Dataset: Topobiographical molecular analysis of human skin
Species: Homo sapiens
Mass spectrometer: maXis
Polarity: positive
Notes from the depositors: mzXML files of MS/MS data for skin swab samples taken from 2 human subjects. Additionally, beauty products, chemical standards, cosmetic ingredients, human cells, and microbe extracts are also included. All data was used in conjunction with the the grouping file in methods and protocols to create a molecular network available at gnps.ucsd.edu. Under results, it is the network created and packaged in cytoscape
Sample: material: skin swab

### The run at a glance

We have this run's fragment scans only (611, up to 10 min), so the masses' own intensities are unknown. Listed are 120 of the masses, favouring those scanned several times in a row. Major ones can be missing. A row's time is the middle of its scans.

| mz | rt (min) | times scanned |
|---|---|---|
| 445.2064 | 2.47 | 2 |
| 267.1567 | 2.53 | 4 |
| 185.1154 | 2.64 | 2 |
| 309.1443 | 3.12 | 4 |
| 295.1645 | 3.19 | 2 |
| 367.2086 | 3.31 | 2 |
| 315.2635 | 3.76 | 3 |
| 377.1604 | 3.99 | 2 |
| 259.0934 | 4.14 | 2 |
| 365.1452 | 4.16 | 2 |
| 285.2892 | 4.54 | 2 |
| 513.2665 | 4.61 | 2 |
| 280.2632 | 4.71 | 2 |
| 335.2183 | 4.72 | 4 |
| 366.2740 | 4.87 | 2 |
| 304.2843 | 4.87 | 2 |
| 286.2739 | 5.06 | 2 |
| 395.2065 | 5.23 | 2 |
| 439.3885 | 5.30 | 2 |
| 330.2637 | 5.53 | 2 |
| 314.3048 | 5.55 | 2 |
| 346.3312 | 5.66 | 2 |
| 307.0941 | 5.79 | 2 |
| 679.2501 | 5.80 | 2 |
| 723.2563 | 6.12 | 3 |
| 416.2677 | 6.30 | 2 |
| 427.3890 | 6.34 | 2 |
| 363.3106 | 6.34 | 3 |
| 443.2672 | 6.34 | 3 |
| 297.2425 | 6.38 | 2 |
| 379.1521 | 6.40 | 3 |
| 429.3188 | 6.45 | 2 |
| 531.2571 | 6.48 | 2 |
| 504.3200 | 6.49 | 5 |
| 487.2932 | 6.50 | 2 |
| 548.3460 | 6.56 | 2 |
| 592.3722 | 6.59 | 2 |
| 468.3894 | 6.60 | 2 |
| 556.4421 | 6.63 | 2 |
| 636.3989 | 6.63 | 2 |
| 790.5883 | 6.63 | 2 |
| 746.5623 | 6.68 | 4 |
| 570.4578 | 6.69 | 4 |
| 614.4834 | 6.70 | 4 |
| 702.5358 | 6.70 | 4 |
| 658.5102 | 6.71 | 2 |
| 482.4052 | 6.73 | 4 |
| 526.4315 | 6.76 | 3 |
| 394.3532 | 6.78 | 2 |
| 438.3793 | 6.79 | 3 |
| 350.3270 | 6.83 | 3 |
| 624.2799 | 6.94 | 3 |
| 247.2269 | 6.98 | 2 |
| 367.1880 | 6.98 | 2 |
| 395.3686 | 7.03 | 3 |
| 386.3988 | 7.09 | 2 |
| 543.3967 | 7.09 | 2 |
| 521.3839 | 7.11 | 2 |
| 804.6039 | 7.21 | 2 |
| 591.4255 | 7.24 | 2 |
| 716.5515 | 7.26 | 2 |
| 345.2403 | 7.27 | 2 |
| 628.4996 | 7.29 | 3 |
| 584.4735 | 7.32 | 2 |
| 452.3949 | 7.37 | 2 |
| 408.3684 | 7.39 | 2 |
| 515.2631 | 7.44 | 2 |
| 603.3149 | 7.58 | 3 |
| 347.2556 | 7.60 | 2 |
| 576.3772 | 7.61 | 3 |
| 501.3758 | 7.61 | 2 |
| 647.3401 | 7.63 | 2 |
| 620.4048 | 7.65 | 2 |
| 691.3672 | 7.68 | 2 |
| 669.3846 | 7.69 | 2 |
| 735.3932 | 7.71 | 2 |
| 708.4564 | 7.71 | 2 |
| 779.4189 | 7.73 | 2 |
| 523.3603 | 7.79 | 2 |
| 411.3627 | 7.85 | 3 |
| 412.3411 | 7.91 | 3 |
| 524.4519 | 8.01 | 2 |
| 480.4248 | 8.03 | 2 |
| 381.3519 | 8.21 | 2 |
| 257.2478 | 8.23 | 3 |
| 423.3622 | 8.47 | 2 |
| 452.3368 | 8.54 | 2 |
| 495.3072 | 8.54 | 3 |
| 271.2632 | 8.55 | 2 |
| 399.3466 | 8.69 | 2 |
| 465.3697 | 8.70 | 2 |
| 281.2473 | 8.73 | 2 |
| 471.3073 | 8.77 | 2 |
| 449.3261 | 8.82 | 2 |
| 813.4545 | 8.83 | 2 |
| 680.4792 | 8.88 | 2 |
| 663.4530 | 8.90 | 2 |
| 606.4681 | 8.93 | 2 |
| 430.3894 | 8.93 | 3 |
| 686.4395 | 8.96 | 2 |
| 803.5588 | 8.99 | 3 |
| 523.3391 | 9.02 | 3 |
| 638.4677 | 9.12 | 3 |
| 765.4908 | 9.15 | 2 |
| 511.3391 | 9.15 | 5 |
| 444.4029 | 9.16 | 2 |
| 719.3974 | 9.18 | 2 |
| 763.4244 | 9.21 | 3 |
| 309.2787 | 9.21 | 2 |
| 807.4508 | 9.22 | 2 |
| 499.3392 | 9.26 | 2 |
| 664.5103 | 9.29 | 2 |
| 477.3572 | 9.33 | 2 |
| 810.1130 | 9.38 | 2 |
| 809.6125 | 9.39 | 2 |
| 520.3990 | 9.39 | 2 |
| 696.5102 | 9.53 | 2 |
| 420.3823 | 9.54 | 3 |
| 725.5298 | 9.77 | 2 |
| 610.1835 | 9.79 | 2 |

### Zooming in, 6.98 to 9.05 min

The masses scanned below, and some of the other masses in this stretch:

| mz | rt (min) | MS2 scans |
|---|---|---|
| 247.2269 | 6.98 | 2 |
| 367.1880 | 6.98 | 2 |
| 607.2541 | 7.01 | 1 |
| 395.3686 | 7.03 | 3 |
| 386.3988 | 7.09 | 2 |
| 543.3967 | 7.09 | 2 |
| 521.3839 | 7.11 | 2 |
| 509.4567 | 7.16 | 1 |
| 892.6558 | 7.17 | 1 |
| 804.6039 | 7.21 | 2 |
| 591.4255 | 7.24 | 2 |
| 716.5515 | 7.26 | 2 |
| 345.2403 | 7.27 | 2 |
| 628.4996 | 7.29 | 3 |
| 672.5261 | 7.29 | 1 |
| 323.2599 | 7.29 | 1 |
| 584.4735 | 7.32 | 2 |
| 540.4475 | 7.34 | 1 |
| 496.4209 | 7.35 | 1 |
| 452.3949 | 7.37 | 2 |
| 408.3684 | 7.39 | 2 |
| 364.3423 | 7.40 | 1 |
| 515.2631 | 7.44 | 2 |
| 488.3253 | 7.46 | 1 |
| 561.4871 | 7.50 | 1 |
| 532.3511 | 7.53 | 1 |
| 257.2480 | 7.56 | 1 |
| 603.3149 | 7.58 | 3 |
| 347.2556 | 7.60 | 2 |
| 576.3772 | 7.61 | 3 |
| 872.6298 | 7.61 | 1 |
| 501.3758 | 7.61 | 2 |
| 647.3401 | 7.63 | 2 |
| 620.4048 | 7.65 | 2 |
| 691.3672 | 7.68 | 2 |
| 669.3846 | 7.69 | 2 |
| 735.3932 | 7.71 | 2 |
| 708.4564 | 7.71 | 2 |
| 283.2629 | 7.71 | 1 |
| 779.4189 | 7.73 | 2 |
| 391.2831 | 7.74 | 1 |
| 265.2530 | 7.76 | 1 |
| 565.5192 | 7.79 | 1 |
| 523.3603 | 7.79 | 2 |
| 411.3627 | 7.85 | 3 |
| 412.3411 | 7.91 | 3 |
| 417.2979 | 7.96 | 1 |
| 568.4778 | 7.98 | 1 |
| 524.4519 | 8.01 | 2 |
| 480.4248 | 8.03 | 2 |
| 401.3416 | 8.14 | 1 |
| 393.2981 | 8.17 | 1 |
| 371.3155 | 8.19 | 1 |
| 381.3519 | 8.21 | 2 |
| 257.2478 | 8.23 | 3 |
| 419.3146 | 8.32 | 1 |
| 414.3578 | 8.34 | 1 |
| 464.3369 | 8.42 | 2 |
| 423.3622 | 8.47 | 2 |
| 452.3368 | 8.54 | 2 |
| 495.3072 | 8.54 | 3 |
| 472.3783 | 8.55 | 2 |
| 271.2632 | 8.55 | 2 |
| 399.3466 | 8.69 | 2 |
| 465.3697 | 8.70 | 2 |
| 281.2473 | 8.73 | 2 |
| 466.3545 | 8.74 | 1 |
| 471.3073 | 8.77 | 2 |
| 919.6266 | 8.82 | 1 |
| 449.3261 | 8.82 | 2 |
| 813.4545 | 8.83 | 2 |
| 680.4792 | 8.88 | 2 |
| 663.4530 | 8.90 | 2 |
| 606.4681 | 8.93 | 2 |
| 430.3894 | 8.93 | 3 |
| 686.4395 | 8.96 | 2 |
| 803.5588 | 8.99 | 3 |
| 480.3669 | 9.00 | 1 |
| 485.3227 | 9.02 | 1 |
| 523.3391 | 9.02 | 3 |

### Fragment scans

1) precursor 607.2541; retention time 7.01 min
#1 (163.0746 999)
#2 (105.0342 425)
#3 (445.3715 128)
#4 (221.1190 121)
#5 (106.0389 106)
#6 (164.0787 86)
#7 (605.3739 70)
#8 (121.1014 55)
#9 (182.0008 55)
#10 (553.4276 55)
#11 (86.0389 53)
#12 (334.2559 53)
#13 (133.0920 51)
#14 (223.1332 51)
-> Composition C34H39O10+; not identified further. This ion alone may not settle the call.
Peak formulas, by exact mass: 105.0342: C7H5O+; 121.1014: C9H13+; 163.0746: C10H11O2+; 223.1332: C13H19O3+

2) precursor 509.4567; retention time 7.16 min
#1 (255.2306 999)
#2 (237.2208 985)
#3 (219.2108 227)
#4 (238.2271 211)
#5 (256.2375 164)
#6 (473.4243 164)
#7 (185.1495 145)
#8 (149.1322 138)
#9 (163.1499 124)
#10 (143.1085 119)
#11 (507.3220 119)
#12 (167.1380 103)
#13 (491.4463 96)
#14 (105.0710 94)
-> Composition C32H61O4+; not identified further.
Peak formulas, by exact mass: 105.0710: C8H9+; 149.1322: C11H17+; 219.2108: C16H27+; 237.2208: C16H29O+; 255.2306: C16H31O2+; 491.4463: C32H59O3+ (loss of H2O)

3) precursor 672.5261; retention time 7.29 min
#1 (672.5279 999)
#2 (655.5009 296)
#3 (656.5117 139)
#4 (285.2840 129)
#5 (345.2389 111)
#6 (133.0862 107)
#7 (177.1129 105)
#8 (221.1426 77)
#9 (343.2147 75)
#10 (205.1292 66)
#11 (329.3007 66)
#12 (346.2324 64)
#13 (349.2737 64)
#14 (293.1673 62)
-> Best ion formula, uncertain: C34H74NO11+. A better scan would help confirm this.
Peak formulas, by exact mass: 133.0862: C6H13O3+; 177.1129: C8H17O4+; 329.3007: C20H41O3+; 345.2389: C22H33O3+; 349.2737: C22H37O3+; 655.5009: C34H71O11+ (loss of NH3); 672.5279: C34H74NO11+ precursor

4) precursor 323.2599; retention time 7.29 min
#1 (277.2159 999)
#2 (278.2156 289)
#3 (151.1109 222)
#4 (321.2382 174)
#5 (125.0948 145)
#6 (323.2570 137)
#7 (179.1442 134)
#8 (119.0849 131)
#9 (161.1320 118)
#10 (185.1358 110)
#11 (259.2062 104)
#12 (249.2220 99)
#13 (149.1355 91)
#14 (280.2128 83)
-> Best ion formula, uncertain: C20H35O3+.
Peak formulas, by exact mass: 119.0849: C9H11+; 125.0948: C8H13O+; 151.1109: C10H15O+; 161.1320: C12H17+; 179.1442: C12H19O+; 249.2220: C17H29O+ (loss of C3H6O2); 259.2062: C18H27O+; 277.2159: C18H29O2+ (loss of C2H6O); 323.2570: C20H35O3+ precursor

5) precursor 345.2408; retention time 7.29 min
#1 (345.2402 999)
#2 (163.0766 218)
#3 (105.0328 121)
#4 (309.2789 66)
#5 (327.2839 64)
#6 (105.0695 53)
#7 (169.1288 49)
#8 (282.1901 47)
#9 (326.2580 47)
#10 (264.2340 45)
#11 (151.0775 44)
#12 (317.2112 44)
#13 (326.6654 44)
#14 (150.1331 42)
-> Best ion formula, uncertain: C20H34NaO3+. This ion alone may not settle the call.

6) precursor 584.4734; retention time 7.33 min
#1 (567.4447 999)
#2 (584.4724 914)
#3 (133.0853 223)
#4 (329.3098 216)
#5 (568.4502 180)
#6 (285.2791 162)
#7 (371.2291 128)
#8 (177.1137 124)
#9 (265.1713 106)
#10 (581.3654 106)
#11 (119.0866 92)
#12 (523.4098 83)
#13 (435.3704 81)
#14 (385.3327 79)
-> [M+NH4]+ of C30H62O9; a weak lead is CCCCCCCCCCCCCCOCCOCCOCCOCCOCCOCCOCCOCCO or something close to it. A better scan would help confirm this.
Peak formulas, by exact mass: 119.0866: C9H11+; 133.0853: C6H13O3+; 285.2791: C18H37O2+; 371.2291: C16H35O9+; 567.4447: C30H63O9+ (loss of NH3); 584.4724: C30H66NO9+ precursor

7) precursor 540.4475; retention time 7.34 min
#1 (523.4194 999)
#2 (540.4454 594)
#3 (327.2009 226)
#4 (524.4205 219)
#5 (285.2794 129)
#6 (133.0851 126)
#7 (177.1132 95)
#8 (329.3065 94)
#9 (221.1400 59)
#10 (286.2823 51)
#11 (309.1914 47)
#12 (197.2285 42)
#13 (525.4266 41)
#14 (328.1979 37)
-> [M+NH4]+ of C28H58O8; a weak lead is CCCCCCCCCCCCCCOCCOCCOCCOCCOCCOCCOCCO or something close to it.
Peak formulas, by exact mass: 285.2794: C18H37O2+; 327.2009: C14H31O8+; 523.4194: C28H59O8+ (loss of NH3); 540.4454: C28H62NO8+ precursor

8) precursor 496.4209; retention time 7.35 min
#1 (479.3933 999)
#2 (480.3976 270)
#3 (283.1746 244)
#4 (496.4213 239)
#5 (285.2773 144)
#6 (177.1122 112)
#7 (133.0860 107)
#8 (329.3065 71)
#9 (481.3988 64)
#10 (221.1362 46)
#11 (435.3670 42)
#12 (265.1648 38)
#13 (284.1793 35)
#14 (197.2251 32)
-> [M+NH4]+ of C26H54O7; a weak lead is 3,6,9,12,15,18-Hexaoxadotriacontan-1-ol, CCCCCCCCCCCCCCOCCOCCOCCOCCOCCOCCO or something close to it.
Peak formulas, by exact mass: 283.1746: C12H27O7+; 435.3670: C24H51O6+ (loss of C2H7NO); 479.3933: C26H55O7+ (loss of NH3); 496.4213: C26H58NO7+ precursor

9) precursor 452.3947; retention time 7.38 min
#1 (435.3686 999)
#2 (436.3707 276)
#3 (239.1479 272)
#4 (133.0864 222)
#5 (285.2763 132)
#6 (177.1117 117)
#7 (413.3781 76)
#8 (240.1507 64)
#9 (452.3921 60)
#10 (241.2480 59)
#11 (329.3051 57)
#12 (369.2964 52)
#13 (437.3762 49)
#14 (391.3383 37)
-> [M+NH4]+ of C24H50O6; a weak lead is CCCCCCCCCCCCCCOCCOCCOCCOCCOCCO or something close to it. Class: Organooxygen compounds.
Peak formulas, by exact mass: 239.1479: C10H23O6+; 435.3686: C24H51O6+ (loss of NH3); 452.3921: C24H54NO6+ precursor

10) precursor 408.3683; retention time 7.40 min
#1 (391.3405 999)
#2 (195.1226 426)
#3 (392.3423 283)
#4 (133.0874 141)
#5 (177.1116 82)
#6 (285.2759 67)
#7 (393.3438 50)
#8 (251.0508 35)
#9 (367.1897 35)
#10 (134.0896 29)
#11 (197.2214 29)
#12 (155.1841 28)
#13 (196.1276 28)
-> [M+NH4]+ of C22H46O5; a weak lead is 2-[2-[2-(2-tetradecoxyethoxy)ethoxy]ethoxy]ethanol, CCCCCCCCCCCCCCOCCOCCOCCOCCO or something close to it.
Peak formulas, by exact mass: 195.1226: C8H19O5+; 391.3405: C22H47O5+ (loss of NH3)

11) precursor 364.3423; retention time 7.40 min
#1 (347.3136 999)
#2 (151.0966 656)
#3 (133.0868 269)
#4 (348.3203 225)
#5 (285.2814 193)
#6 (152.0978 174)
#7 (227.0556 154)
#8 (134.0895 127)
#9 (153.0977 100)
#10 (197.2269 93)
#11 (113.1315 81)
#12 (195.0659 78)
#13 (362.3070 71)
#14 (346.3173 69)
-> [M+NH4]+ of C20H42O4; a weak lead is 2-[2-(2-tetradecoxyethoxy)ethoxy]ethanol, CCCCCCCCCCCCCCOCCOCCOCCO or something close to it. A better scan would help confirm this.
Peak formulas, by exact mass: 113.1315: C8H17+; 151.0966: C6H15O4+; 197.2269: C14H29+; 347.3136: C20H43O4+ (loss of NH3)

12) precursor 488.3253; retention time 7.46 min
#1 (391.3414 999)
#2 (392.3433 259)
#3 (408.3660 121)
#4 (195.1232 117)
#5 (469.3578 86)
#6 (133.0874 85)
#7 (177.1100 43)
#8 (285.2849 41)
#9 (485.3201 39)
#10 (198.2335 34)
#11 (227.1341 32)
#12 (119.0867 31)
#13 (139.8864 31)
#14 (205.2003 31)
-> [M+NH4]+ of C22H46O8S; a weak lead is CCCCCCCCCCCCCCOCCOCCOCCOCCOS(=O)(=O)O or something close to it. Class: Organic sulfuric acids and derivatives.
Peak formulas, by exact mass: 177.1100: C8H17O4+; 195.1232: C8H19O5+; 391.3414: C22H47O5+ (loss of H3NO3S)

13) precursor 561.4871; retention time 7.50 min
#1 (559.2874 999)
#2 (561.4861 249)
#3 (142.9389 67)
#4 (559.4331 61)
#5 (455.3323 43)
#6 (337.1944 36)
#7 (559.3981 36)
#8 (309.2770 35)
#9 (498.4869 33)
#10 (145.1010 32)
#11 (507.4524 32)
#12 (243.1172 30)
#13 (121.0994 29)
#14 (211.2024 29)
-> Best ion formula, uncertain: C36H65O4+. This ion alone may not settle the call. Much of the strong signal is not assigned to this ion.

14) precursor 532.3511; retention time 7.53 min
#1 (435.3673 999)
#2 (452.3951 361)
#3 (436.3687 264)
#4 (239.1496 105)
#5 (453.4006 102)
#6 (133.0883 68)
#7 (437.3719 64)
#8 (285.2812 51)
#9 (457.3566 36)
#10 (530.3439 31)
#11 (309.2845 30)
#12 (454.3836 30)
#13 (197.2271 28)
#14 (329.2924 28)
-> Best ion formula, uncertain: C24H54NO9S+. A better scan would help confirm this.
Structure candidates for C24H50O9S [M+NH4]+, most likely first: CCCCCCCCCCCCCCOCCOCCOCCOCCOCCOS(=O)(=O)O: 0.33; none of these: 0.67
Peak formulas, by exact mass: 239.1496: C10H23O6+; 435.3673: C24H51O6+ (loss of H3NO3S)

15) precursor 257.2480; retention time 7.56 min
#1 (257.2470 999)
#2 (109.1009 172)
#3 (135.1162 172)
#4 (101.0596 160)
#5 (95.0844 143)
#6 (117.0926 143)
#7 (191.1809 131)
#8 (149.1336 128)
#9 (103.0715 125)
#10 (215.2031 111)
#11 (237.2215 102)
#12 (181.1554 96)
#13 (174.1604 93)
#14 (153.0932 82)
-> Composition C16H33O2+; not identified further.

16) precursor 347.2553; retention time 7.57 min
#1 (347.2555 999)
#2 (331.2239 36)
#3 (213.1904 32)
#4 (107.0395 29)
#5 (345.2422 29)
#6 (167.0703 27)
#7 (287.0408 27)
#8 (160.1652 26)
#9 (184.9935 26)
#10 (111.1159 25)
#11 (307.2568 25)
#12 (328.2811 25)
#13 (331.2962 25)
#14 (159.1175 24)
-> Best ion formula, uncertain: C20H36NaO3+. This ion alone may not settle the call.

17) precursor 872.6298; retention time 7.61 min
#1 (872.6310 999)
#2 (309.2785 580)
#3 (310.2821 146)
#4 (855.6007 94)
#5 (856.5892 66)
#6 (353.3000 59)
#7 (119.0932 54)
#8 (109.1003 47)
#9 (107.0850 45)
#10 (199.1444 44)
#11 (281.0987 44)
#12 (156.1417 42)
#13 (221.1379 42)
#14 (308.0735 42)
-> Ion C44H90NO15+, likely [M+NH4]+ of C44H86O15; structure open. A better scan would help confirm this.
Structure candidates for C44H86O15 [M+NH4]+, most likely first: CCCCCCCCC=CCCCCCCCC(=O)OCCOCCOCCOCCOCCOCCOCCOCCOCCOCCOCCOCCOCCO (in silico): 0.14; none of these: 0.86
Peak formulas, by exact mass: 107.0850: C8H11+; 109.1003: C8H13+; 221.1379: C10H21O5+; 281.0987: C14H17O6+; 308.0735: C14H14NO7+; 309.2785: C20H37O2+; 353.3000: C22H41O3+; 855.6007: C44H87O15+ (loss of NH3); 856.5892: C43H86NO15+ (loss of CH4); 872.6310: C44H90NO15+ precursor

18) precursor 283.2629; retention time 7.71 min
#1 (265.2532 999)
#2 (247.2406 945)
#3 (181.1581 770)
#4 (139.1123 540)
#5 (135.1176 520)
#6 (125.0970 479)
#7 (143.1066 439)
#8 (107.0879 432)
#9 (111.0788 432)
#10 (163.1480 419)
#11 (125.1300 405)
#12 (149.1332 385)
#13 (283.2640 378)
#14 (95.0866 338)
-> A weak lead: FA 18:1, C18H34O2, [M+H]+.
Peak formulas, by exact mass: 95.0866: C7H11+; 111.0788: C7H11O+; 125.0970: C8H13O+; 125.1300: C9H17+; 135.1176: C10H15+; 139.1123: C9H15O+; 143.1066: C8H15O2+; 149.1332: C11H17+; 181.1581: C12H21O+; 247.2406: C18H31+ (loss of 2 H2O); 265.2532: C18H33O+ (loss of H2O); 283.2640: C18H35O2+ precursor

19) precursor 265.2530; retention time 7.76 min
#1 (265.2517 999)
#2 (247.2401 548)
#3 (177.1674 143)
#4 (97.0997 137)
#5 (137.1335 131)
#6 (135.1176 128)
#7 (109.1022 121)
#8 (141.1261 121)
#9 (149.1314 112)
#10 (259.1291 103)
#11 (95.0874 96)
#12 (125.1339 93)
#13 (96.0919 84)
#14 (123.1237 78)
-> Elutes with scan 18, and together they fit one molecule, C18H34O2, as [M+H]+ there and [M+H-H2O]+ here. The ion is then C18H33O+.
Peak formulas, by exact mass: 97.0997: C7H13+; 109.1022: C8H13+; 135.1176: C10H15+; 137.1335: C10H17+; 141.1261: C9H17O+; 149.1314: C11H17+; 247.2401: C18H31+ (loss of H2O); 265.2517: C18H33O+ precursor

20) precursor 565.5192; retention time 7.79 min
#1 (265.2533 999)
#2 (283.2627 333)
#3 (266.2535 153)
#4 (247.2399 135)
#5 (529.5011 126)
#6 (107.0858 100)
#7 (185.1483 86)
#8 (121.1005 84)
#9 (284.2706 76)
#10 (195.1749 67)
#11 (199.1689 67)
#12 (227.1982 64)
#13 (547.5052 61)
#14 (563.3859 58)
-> Elutes with scan 18, and the two masses fit one molecule, C18H34O2, as [M+H]+ there and [2M+H]+ here. The ion is then C36H69O4+.
Peak formulas, by exact mass: 107.0858: C8H11+; 121.1005: C9H13+; 195.1749: C13H23O+; 199.1689: C12H23O2+; 227.1982: C14H27O2+; 247.2399: C18H31+; 265.2533: C18H33O+; 283.2627: C18H35O2+; 529.5011: C36H65O2+ (loss of 2 H2O); 547.5052: C36H67O3+ (loss of H2O)

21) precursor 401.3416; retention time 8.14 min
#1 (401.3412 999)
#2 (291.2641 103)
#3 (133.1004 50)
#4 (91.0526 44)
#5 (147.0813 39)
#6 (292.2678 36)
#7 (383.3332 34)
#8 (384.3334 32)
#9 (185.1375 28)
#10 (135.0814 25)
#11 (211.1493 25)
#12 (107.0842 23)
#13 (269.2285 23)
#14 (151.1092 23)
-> Composition C27H45O2+; not identified further.
Peak formulas, by exact mass: 91.0526: C7H7+; 107.0842: C8H11+; 133.1004: C10H13+; 135.0814: C9H11O+; 147.0813: C10H11O+; 151.1092: C10H15O+; 211.1493: C16H19+; 291.2641: C20H35O+; 383.3332: C27H43O+ (loss of H2O); 401.3412: C27H45O2+ precursor

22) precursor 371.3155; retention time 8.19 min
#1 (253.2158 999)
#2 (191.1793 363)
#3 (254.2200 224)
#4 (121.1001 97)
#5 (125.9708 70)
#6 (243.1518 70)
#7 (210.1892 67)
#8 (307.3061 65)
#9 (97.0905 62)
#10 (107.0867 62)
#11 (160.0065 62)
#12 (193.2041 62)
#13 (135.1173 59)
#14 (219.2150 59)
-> Best ion formula, uncertain: C22H43O4+.
Peak formulas, by exact mass: 107.0867: C8H11+; 121.1001: C9H13+; 135.1173: C10H15+; 191.1793: C14H23+; 253.2158: C16H29O2+

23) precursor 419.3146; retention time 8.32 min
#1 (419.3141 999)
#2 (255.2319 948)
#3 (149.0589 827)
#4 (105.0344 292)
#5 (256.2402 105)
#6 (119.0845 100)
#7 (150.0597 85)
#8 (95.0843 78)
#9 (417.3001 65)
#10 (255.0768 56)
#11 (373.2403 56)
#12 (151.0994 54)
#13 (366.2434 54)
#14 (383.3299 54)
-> Ion C24H44NaO4+, likely [M+Na]+ of C24H44O4; structure open. This ion alone may not settle the call.
Peak formulas, by exact mass: 105.0344: C7H5O+; 119.0845: C9H11+; 149.0589: C9H9O2+; 255.2319: C16H31O2+; 419.3141: C24H44NaO4+ precursor

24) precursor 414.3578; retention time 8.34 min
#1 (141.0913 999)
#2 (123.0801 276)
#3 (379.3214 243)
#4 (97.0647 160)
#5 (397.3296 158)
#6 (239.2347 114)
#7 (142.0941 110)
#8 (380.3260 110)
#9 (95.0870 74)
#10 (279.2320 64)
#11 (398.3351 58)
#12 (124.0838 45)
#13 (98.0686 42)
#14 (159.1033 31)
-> Elutes with scan 23, and the two masses fit one molecule, C24H44O4, as [M+Na]+ there and [M+NH4]+ here. That would make the ion C24H48NO4+.
Peak formulas, by exact mass: 97.0647: C6H9O+; 123.0801: C8H11O+; 141.0913: C8H13O2+; 239.2347: C16H31O+; 379.3214: C24H43O3+ (loss of H2O + NH3); 397.3296: C24H45O4+ (loss of NH3)

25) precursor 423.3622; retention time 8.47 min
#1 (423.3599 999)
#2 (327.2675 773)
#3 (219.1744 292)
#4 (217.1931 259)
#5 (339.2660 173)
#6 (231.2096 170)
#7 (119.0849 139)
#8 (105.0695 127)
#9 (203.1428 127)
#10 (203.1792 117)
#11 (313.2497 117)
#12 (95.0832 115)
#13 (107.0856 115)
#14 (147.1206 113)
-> Composition C30H47O+; not identified further.
Peak formulas, by exact mass: 95.0832: C7H11+; 105.0695: C8H9+; 107.0856: C8H11+; 119.0849: C9H11+; 203.1428: C14H19O+; 203.1792: C15H23+; 217.1931: C16H25+; 219.1744: C15H23O+; 231.2096: C17H27+; 313.2497: C22H33O+; 327.2675: C23H35O+ (loss of C7H12); 339.2660: C24H35O+ (loss of C6H12); 423.3599: C30H47O+ precursor

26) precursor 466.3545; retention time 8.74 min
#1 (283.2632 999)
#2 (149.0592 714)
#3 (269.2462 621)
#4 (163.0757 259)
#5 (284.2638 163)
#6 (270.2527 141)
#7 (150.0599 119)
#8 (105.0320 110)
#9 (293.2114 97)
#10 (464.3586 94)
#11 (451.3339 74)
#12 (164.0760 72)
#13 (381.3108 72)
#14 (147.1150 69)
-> Ion C27H48NO5+, likely [M+NH4]+ of C27H44O5; structure open.
Structure candidates for C27H44O5 [M+NH4]+, most likely first: 2-(2-hexadecanoyloxyethoxy)ethyl benzoate, CCCCCCCCCCCCCCCC(=O)OCCOCCOC(=O)c1ccccc1: 0.52; none of these: 0.48
Peak formulas, by exact mass: 105.0320: C7H5O+; 147.1150: C11H15+; 149.0592: C9H9O2+; 163.0757: C10H11O2+; 269.2462: C17H33O2+; 283.2632: C18H35O2+; 293.2114: C18H29O3+

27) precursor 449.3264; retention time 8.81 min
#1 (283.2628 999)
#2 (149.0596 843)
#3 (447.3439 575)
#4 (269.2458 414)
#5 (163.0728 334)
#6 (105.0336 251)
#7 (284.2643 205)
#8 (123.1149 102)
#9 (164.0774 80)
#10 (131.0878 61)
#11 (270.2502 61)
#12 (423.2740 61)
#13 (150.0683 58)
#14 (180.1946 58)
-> Elutes with scan 26, and the two masses fit one molecule, C27H44O5, as [M+NH4]+ there and [M+H]+ here. Likely 2-(2-hexadecanoyloxyethoxy)ethyl benzoate, CCCCCCCCCCCCCCCC(=O)OCCOCCOC(=O)c1ccccc1 or a close isomer (C27H44O5, [M+H]+). Class: Benzene and substituted derivatives.
Peak formulas, by exact mass: 105.0336: C7H5O+; 123.1149: C9H15+; 149.0596: C9H9O2+; 163.0728: C10H11O2+; 269.2458: C17H33O2+; 283.2628: C18H35O2+

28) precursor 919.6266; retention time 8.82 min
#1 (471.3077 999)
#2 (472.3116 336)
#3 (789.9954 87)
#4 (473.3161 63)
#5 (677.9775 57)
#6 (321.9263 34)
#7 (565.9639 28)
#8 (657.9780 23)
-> Comes out with scan 27, and the two masses fit one molecule, C27H44O5, as [M+H]+ there and [2M+Na]+ here. So this ion is probably C54H88NaO10+.

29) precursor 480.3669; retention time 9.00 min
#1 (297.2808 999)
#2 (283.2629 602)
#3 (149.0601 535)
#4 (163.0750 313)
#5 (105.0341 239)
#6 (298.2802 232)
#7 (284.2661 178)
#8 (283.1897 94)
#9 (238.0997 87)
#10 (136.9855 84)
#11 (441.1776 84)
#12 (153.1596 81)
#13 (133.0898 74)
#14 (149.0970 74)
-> Ion C28H50NO5+, likely [M+NH4]+ of C28H46O5; structure open.
Peak formulas, by exact mass: 105.0341: C7H5O+; 149.0601: C9H9O2+; 149.0970: C10H13O+; 163.0750: C10H11O2+; 283.1897: C16H27O4+; 283.2629: C18H35O2+

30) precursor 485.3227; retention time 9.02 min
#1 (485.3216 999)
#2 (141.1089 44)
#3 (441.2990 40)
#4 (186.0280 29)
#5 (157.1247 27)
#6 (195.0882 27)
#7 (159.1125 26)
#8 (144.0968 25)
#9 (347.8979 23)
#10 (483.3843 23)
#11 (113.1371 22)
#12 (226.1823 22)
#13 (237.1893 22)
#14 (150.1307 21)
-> Elutes with scan 29, and together they fit one molecule, C28H46O5, as [M+NH4]+ there and [M+Na]+ here. That would make the ion C28H46NaO5+.

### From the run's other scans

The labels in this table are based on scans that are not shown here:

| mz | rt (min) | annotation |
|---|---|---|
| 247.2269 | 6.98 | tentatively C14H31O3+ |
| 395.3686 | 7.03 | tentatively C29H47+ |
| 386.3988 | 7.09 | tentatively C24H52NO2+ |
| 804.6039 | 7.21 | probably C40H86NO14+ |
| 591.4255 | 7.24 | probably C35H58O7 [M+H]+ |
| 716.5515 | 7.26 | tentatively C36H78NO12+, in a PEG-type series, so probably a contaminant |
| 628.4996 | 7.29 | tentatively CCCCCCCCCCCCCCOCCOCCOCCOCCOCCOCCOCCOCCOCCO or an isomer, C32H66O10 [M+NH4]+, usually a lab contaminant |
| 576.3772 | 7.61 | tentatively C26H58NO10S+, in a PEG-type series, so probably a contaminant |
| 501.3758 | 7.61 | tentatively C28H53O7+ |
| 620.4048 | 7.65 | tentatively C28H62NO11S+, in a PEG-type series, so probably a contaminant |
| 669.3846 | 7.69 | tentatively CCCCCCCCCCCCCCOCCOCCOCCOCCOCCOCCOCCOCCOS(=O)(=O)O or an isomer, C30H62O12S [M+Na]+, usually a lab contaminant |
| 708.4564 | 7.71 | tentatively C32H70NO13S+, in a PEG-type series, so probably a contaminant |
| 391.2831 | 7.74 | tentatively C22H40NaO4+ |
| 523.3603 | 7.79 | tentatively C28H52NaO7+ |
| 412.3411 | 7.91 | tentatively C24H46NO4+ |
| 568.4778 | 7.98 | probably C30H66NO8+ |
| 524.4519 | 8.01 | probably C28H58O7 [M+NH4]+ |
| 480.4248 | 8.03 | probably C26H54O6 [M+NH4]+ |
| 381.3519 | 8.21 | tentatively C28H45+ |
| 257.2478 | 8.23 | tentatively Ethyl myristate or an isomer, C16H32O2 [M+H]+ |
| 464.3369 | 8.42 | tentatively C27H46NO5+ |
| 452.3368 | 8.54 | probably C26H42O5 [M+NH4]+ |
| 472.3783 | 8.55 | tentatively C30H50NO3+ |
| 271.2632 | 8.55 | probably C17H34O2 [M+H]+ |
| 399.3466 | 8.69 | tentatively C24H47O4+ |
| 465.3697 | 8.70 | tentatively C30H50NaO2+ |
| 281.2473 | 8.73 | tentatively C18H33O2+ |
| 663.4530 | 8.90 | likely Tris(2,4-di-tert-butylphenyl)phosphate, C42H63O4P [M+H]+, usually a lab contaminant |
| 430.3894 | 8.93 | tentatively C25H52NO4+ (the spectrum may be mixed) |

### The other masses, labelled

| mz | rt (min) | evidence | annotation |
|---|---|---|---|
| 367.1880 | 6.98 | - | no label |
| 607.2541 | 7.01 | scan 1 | probably C34H39O10+ |
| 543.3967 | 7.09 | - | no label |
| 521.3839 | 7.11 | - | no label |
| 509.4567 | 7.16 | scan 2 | C32H61O4+ |
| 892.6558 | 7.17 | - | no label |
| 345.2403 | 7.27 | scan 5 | tentatively C20H34NaO3+ |
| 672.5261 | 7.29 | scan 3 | tentatively C34H74NO11+, in a PEG-type series, so probably a contaminant |
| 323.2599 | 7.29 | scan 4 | tentatively C20H35O3+ |
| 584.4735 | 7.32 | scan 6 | tentatively CCCCCCCCCCCCCCOCCOCCOCCOCCOCCOCCOCCOCCO or an isomer, C30H62O9 [M+NH4]+, usually a lab contaminant |
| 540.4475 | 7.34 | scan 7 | tentatively CCCCCCCCCCCCCCOCCOCCOCCOCCOCCOCCOCCO or an isomer, C28H58O8 [M+NH4]+, usually a lab contaminant |
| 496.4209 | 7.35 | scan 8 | tentatively 3,6,9,12,15,18-Hexaoxadotriacontan-1-ol or an isomer, C26H54O7 [M+NH4]+, usually a lab contaminant |
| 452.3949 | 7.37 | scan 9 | tentatively CCCCCCCCCCCCCCOCCOCCOCCOCCOCCO or an isomer, C24H50O6 [M+NH4]+, usually a lab contaminant |
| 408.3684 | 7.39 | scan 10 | tentatively 2-[2-[2-(2-tetradecoxyethoxy)ethoxy]ethoxy]ethanol or an isomer, C22H46O5 [M+NH4]+, usually a lab contaminant |
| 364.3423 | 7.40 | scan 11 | tentatively 2-[2-(2-tetradecoxyethoxy)ethoxy]ethanol or an isomer, C20H42O4 [M+NH4]+, usually a lab contaminant |
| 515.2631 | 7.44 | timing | probably [M+2Na-H]+ of the molecule that gives 488.3253 (tentatively CCCCCCCCCCCCCCOCCOCCOCCOCCOS(=O)(=O)O or an isomer), usually a lab contaminant |
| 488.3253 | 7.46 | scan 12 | tentatively CCCCCCCCCCCCCCOCCOCCOCCOCCOS(=O)(=O)O or an isomer, C22H46O8S [M+NH4]+, usually a lab contaminant |
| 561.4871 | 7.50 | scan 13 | tentatively C36H65O4+ (the spectrum may be mixed) |
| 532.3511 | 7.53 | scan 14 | tentatively C24H54NO9S+, in a PEG-type series, so probably a contaminant |
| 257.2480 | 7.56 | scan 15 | probably C16H33O2+ |
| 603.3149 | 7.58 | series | likely an ethoxylated polymer, one of a series with steps of C2H4O |
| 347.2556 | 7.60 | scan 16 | tentatively C20H36NaO3+ |
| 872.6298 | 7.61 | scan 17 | probably C44H86O15 [M+NH4]+ |
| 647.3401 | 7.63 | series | likely an ethoxylated polymer, one of a series with steps of C2H4O |
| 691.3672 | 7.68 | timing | probably [M+2Na-H]+ of the molecule that gives 669.3846 (C30H62O12S), usually a lab contaminant |
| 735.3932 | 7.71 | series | likely an ethoxylated polymer, one of a series with steps of C2H4O |
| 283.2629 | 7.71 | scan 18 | tentatively FA 18:1, C18H34O2 [M+H]+ |
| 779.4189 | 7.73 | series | likely an ethoxylated polymer, one of a series with steps of C2H4O |
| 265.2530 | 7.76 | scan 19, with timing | probably [M+H-H2O]+ of the molecule that gives 283.2629 (tentatively FA 18:1) |
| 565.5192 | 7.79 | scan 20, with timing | probably [2M+H]+ of the molecule that gives 283.2629 (tentatively FA 18:1) |
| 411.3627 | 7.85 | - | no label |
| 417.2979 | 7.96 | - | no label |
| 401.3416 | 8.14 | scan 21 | C27H45O2+ |
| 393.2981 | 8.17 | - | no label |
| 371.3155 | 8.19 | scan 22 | tentatively C22H43O4+ |
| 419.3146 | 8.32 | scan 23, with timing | probably [M+Na]+ of the molecule that gives 414.3578 (C24H44O4) |
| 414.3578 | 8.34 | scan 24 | probably C24H44O4 [M+NH4]+ |
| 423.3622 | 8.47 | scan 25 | C30H47O+ |
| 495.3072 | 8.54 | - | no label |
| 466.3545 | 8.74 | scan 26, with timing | probably [M+NH4]+ of the molecule that gives 449.3261 (likely 2-(2-hexadecanoyloxyethoxy)ethyl benzoate or an isomer), usually a lab contaminant |
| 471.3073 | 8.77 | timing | probably [M+Na]+ of the molecule that gives 449.3261 (likely 2-(2-hexadecanoyloxyethoxy)ethyl benzoate or an isomer), usually a lab contaminant |
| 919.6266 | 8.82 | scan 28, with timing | probably [2M+Na]+ of the molecule that gives 449.3261 (likely 2-(2-hexadecanoyloxyethoxy)ethyl benzoate or an isomer), usually a lab contaminant |
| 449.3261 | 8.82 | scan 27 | likely 2-(2-hexadecanoyloxyethoxy)ethyl benzoate or an isomer, C27H44O5 [M+H]+, usually a lab contaminant |
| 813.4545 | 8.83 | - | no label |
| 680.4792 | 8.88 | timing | probably [M+NH4]+ of the molecule that gives 663.4530 (likely Tris(2,4-di-tert-butylphenyl)phosphate), usually a lab contaminant |
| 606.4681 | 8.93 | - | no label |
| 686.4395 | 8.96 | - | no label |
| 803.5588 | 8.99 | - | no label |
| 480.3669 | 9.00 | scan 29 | probably C28H46O5 [M+NH4]+ |
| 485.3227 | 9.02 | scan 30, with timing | probably [M+Na]+ of the molecule that gives 480.3669 (C28H46O5) |
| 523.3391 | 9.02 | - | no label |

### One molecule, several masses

- At 7.46 min, 2 masses probably come from one molecule, tentatively CCCCCCCCCCCCCCOCCOCCOCCOCCOS(=O)(=O)O or an isomer (C22H46O8S), usually a lab contaminant: 488.3253 [M+NH4]+ and 515.2631 [M+2Na-H]+.
- At 7.69 min, 2 masses probably come from one molecule, tentatively CCCCCCCCCCCCCCOCCOCCOCCOCCOCCOCCOCCOCCOS(=O)(=O)O or an isomer (C30H62O12S), usually a lab contaminant: 669.3846 [M+Na]+ and 691.3672 [M+2Na-H]+.
- At 7.71 min, 3 masses probably come from one molecule, tentatively FA 18:1 (C18H34O2): 283.2629 [M+H]+, 265.2530 [M+H-H2O]+ and 565.5192 [2M+H]+.
- At 8.34 min, 2 masses probably come from one molecule, C24H44O4: 414.3578 [M+NH4]+ and 419.3146 [M+Na]+.
- At 8.82 min, 4 masses probably come from one molecule, likely 2-(2-hexadecanoyloxyethoxy)ethyl benzoate or an isomer (C27H44O5), usually a lab contaminant: 449.3261 [M+H]+, 471.3073 [M+Na]+, 466.3545 [M+NH4]+ and 919.6266 [2M+Na]+.
- At 8.90 min, 2 masses probably come from one molecule, likely Tris(2,4-di-tert-butylphenyl)phosphate (C42H63O4P), usually a lab contaminant: 663.4530 [M+H]+ and 680.4792 [M+NH4]+.
- At 9.00 min, 2 masses probably come from one molecule, C28H46O5: 480.3669 [M+NH4]+ and 485.3227 [M+Na]+.